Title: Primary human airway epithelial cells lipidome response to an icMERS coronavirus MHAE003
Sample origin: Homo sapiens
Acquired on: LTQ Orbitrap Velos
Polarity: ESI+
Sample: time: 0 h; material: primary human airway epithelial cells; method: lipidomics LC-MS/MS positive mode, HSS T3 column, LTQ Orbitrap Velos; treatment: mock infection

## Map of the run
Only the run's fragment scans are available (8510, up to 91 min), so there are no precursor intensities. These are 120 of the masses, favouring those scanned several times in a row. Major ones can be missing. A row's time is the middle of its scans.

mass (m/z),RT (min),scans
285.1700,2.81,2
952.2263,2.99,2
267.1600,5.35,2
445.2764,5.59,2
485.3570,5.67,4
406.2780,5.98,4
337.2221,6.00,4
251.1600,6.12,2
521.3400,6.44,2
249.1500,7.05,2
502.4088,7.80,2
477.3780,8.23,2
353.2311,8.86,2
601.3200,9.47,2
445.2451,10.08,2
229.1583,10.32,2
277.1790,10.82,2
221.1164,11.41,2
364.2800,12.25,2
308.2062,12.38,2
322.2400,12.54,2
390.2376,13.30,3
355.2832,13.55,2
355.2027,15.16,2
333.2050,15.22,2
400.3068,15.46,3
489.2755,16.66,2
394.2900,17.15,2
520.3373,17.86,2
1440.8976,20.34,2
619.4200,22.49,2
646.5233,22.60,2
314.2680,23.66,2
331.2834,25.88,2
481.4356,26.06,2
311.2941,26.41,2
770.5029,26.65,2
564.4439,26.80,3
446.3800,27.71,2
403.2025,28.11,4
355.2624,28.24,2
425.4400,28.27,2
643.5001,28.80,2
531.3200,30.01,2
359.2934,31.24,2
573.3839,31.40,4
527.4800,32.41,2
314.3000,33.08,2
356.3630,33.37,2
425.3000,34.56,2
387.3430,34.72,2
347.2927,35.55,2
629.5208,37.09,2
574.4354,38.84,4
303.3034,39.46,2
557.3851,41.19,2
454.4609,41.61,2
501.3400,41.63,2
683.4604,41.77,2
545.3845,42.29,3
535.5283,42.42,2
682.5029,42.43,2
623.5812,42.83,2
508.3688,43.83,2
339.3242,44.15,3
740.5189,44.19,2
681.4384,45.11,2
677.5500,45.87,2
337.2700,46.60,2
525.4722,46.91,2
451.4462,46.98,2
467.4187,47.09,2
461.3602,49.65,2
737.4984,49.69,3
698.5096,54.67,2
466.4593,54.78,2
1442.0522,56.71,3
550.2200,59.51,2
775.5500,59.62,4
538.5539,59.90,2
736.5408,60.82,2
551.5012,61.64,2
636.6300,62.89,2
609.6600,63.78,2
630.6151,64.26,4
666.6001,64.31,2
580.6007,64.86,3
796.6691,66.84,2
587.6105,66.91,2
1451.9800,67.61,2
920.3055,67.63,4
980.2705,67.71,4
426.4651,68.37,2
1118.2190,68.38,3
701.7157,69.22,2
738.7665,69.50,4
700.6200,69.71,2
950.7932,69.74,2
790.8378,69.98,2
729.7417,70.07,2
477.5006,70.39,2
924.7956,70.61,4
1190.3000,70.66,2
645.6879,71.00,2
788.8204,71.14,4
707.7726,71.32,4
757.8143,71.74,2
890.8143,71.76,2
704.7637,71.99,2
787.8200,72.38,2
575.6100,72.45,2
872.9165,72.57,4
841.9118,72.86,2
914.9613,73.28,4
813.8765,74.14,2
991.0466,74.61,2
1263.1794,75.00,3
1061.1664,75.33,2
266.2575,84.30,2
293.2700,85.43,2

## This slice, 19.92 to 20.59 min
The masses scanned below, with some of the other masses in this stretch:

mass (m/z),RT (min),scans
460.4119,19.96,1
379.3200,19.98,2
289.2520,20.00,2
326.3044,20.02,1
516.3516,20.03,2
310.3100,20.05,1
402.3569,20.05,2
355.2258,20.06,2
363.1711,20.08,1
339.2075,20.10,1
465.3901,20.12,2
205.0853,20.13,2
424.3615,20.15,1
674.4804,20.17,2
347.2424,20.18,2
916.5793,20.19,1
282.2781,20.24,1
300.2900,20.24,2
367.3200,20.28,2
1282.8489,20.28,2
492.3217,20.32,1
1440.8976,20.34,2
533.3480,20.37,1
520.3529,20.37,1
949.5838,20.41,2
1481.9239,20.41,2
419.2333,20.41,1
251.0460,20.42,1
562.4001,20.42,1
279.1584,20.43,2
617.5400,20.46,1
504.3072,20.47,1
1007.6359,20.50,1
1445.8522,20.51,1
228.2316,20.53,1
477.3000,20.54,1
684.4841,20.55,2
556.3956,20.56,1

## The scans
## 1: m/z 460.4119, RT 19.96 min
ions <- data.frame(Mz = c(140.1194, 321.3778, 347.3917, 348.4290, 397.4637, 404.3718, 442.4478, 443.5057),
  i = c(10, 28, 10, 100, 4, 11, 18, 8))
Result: Ion formula probably C30H54NO2+. This scan alone may not settle the call. Some main peaks are unassigned, so the spectrum may be mixed.

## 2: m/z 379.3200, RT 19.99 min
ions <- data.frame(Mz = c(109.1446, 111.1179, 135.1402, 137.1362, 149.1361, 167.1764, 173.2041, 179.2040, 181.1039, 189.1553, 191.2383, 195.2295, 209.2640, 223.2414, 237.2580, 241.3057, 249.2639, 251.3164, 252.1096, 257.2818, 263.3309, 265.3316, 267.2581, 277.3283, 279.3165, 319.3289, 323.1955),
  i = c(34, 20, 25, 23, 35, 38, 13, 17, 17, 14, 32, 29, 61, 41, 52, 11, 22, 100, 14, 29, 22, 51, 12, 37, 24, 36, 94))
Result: Ion formula probably C24H43O3+. This scan alone may not settle the call. Some main peaks are unassigned, so the spectrum may be mixed.

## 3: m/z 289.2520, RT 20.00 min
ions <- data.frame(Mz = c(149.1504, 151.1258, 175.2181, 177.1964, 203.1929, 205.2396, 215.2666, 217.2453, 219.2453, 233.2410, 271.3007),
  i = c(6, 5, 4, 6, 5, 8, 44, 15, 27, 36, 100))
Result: The ion is C20H33O+. This scan alone may not settle the call. Some main peaks are unassigned, so the spectrum may be mixed.

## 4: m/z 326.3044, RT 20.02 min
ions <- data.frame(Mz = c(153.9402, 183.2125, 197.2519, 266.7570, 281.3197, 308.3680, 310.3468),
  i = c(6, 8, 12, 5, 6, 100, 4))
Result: The ion is C20H40NO2+. Some main peaks are unassigned, so the spectrum may be mixed.

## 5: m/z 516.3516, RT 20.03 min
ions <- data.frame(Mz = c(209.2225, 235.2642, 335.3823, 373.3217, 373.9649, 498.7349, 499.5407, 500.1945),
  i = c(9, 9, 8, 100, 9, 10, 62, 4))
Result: The ion is C27H50NO8+. This scan alone may not settle the call.

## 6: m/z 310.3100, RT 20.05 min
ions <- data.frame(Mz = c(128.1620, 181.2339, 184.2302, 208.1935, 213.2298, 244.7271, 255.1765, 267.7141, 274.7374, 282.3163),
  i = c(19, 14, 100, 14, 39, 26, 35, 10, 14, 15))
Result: Ion formula probably C20H40NO+. This scan alone may not settle the call. Some main peaks are unassigned, so the spectrum may be mixed.

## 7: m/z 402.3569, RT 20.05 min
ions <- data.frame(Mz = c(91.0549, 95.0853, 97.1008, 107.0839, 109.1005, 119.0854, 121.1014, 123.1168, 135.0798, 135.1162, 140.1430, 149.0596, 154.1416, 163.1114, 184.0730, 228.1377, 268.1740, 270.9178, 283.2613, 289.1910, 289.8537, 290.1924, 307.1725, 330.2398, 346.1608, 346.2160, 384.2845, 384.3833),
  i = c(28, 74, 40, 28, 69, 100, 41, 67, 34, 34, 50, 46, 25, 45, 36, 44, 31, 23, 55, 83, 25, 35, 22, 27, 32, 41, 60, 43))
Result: Small ions: 140.1430 C9H18N+, 135.1162 C10H15+, 123.1168 C9H15+, 121.1014 C9H13+, 119.0854 C9H11+, 109.1005 C8H13+, 97.1008 C7H13+, 95.0853 C7H11+, 91.0549 C7H7+. No formula scored well. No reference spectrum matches.

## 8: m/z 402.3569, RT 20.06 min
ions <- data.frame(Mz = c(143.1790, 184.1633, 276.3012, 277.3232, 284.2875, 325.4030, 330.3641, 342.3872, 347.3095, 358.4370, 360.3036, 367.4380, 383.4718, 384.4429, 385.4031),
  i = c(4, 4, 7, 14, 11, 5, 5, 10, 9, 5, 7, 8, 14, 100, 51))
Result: Ion formula probably C23H48NO4+. This scan alone may not settle the call. Some main peaks are unassigned, so the spectrum may be mixed.

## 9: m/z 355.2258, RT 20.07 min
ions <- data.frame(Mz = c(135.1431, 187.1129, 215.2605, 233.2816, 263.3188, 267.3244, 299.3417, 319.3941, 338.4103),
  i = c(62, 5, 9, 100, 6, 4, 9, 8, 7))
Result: Ion formula probably C23H31O3+. This scan alone may not settle the call. Some main peaks are unassigned, so the spectrum may be mixed.

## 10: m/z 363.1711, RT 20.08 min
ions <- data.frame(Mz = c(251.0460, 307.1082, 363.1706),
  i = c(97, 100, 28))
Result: Ion formula probably C20H28O4P+. Confidence 0.54.
Possible structures for C20H27O4P [M+H]+ (probability):
- 23% bis(4-tert-butylphenyl) hydrogen phosphate, CC(C)(C)c1ccc(OP(=O)(O)Oc2ccc(C(C)(C)C)cc2)cc1
- 8% bis(2-tert-butylphenyl) hydrogen phosphate, CC(C)(C)c1ccccc1OP(=O)(O)Oc1ccccc1C(C)(C)C
- 69% something else
Peaks:
- m/z 251.0460 C12H12O4P+ (loss of C8H16)
- m/z 307.1082 C16H20O4P+ (loss of C4H8)
- m/z 363.1706 precursor

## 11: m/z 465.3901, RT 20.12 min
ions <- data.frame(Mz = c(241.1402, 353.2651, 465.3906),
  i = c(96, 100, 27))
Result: Ion formula probably C24H53N2O6+. Another ion of the same compound would help confirm this. Confidence 0.55.
Peaks:
- m/z 241.1402 C8H21N2O6+
- m/z 353.2651 C16H37N2O6+ (loss of C8H16)
- m/z 465.3906 precursor

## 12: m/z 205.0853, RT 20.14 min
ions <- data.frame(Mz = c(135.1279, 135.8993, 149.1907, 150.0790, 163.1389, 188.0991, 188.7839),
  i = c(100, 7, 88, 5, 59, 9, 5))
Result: The ion is C12H13O3+. This scan alone may not settle the call. Some main peaks are unassigned, so the spectrum may be mixed.

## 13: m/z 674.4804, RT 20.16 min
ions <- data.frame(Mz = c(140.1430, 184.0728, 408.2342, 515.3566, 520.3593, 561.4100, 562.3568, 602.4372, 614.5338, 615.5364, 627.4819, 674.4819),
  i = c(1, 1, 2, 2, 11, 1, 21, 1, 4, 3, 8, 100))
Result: Formula candidates: C36H68NO10+, score 0.16. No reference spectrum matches.

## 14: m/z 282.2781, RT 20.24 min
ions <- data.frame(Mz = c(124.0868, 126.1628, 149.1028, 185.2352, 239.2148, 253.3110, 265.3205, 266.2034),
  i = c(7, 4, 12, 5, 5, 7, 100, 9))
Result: Ion formula probably C18H36NO+. Some main peaks are unassigned, so the spectrum may be mixed.

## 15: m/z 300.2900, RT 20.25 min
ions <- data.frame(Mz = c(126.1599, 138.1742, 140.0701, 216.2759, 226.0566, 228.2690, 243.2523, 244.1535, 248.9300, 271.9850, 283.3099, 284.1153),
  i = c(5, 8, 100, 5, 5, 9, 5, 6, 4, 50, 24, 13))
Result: Ion formula probably C18H38NO2+.

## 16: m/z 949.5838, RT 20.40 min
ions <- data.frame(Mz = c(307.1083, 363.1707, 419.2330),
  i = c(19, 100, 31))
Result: Ion formula probably C56H87O8P2+. Confidence 0.68.

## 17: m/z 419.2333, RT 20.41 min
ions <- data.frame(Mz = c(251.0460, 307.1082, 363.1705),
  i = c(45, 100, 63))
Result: Tentatively CC(C)(C)c1ccc(OP(=O)(O)Oc2ccccc2C(C)(C)C)c(C(C)(C)C)c1 or a related isomer (C24H35O4P, [M+H]+). Confidence 0.50.
Possible structures for C24H35O4P [M+H]+ (probability):
- 11% CC(C)(C)c1ccc(OP(=O)(O)Oc2ccccc2C(C)(C)C)c(C(C)(C)C)c1
- 5% CC(C)(C)c1ccc(OP(=O)(O)Oc2ccc(C(C)(C)C)cc2C(C)(C)C)cc1 (in silico)
- 84% something else
Peaks:
- m/z 251.0460 C12H12O4P+ (loss of C12H24)
- m/z 307.1082 C16H20O4P+ (loss of C8H16)
- m/z 363.1705 C20H28O4P+ (loss of C4H8)

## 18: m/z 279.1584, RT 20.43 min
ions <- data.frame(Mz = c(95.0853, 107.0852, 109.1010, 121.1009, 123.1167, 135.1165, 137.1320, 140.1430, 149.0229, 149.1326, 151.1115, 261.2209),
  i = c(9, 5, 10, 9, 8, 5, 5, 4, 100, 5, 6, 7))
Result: C16H23O4+; most likely C16H22O4 as [M+H]+. No structure assigned. Confidence 1.00. Class: Benzene and substituted derivatives.
Possible structures for C16H22O4 [M+H]+ (probability):
- 16% Dibutyl phthalate, CCCCOC(=O)c1ccccc1C(=O)OCCCC
- 9% Diisobutyl phthalate, CC(C)COC(=O)c1ccccc1C(=O)OCC(C)C
- 5% Octyl hydrogen phthalate, CCCCCCCCOC(=O)c1ccccc1C(=O)O
- 3% MEHP, CCCCC(CC)COC(=O)c1ccccc1C(=O)O
- 67% something else
Peaks:
- m/z 95.0853 C7H11+ (loss of C9H12O4)
- m/z 107.0852 C8H11+ (loss of C8H12O4)
- m/z 109.1010 C8H13+ (loss of C8H10O4)
- m/z 121.1009 C9H13+ (loss of C7H10O4)
- m/z 123.1167 C9H15+ (loss of C7H8O4)
- m/z 135.1165 C10H15+ (loss of C6H8O4)
- m/z 137.1320 C10H17+ (loss of C6H6O4)
- m/z 149.0229 C8H5O3+ (loss of C8H18O)
- m/z 149.1326 C11H17+ (loss of C5H6O4)
- m/z 151.1115 C10H15O+ (loss of C6H8O3)

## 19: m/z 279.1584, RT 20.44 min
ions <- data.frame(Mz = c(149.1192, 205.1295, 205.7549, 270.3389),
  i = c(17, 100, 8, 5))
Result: The ion is C16H23O4+. This scan alone may not settle the call. Some main peaks are unassigned, so the spectrum may be mixed.

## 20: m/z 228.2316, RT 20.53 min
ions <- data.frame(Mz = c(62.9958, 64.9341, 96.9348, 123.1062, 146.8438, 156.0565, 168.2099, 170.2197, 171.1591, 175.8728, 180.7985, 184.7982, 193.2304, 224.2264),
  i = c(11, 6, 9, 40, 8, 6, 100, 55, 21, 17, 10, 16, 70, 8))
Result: Ion formula probably C14H30NO+. Some main peaks are unassigned, so the spectrum may be mixed.

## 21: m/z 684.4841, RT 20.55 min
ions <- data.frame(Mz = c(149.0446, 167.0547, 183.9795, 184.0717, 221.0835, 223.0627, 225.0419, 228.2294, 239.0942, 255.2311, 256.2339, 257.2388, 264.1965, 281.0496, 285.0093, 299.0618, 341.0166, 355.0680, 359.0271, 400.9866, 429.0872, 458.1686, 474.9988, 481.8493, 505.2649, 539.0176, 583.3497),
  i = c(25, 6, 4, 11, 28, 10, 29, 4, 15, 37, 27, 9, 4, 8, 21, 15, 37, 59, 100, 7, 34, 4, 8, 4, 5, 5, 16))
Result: Likely siloxane background ion. Confidence 0.95.

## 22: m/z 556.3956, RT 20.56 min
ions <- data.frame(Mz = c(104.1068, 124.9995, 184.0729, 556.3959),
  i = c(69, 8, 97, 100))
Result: Small ions: 104.1068 C5H14NO+. Formula candidates: C27H59NO8P+, score 0.31. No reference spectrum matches.

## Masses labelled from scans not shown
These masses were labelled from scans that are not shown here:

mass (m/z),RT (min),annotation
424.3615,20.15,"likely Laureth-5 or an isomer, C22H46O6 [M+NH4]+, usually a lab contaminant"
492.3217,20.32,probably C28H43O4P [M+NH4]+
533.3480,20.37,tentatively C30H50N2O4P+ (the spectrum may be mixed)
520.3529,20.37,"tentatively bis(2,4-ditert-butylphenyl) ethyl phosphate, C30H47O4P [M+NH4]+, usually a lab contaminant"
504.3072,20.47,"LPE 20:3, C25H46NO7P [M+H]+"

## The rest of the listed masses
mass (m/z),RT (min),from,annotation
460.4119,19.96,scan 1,tentatively C30H54NO2+ (the spectrum may be mixed)
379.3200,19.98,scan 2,tentatively C24H43O3+ (the spectrum may be mixed)
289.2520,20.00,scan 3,probably C20H33O+ (the spectrum may be mixed)
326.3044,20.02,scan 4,probably C20H40NO2+ (the spectrum may be mixed)
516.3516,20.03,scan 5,probably C27H50NO8+
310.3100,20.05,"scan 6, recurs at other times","tentatively C20H40NO+ (the spectrum may be mixed) (perhaps background, or a peak's tail)"
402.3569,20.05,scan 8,tentatively C23H48NO4+ (the spectrum may be mixed)
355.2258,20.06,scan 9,tentatively C23H31O3+ (the spectrum may be mixed)
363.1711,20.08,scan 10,tentatively C20H28O4P+
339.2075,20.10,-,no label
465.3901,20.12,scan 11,tentatively C24H53N2O6+
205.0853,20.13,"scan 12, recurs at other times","probably C12H13O3+ (the spectrum may be mixed) (perhaps background, or a peak's tail)"
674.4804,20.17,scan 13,no label
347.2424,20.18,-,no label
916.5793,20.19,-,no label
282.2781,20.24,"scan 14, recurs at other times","tentatively C18H36NO+ (the spectrum may be mixed) (perhaps background, or a peak's tail)"
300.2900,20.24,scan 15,tentatively C18H38NO2+
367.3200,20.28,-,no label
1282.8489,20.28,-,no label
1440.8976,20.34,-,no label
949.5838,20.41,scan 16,tentatively C56H87O8P2+
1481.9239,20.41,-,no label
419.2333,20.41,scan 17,"tentatively CC(C)(C)c1ccc(OP(=O)(O)Oc2ccccc2C(C)(C)C)c(C(C)(C)C)c1 or an isomer, C24H35O4P [M+H]+, usually a lab contaminant"
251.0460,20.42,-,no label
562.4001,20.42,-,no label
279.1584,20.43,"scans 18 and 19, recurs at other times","probably C16H22O4 [M+H]+ (perhaps background, or a peak's tail)"
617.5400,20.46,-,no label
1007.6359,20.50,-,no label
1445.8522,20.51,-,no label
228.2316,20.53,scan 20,tentatively C14H30NO+ (the spectrum may be mixed)
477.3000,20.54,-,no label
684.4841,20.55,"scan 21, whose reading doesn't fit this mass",no label
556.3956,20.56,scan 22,no label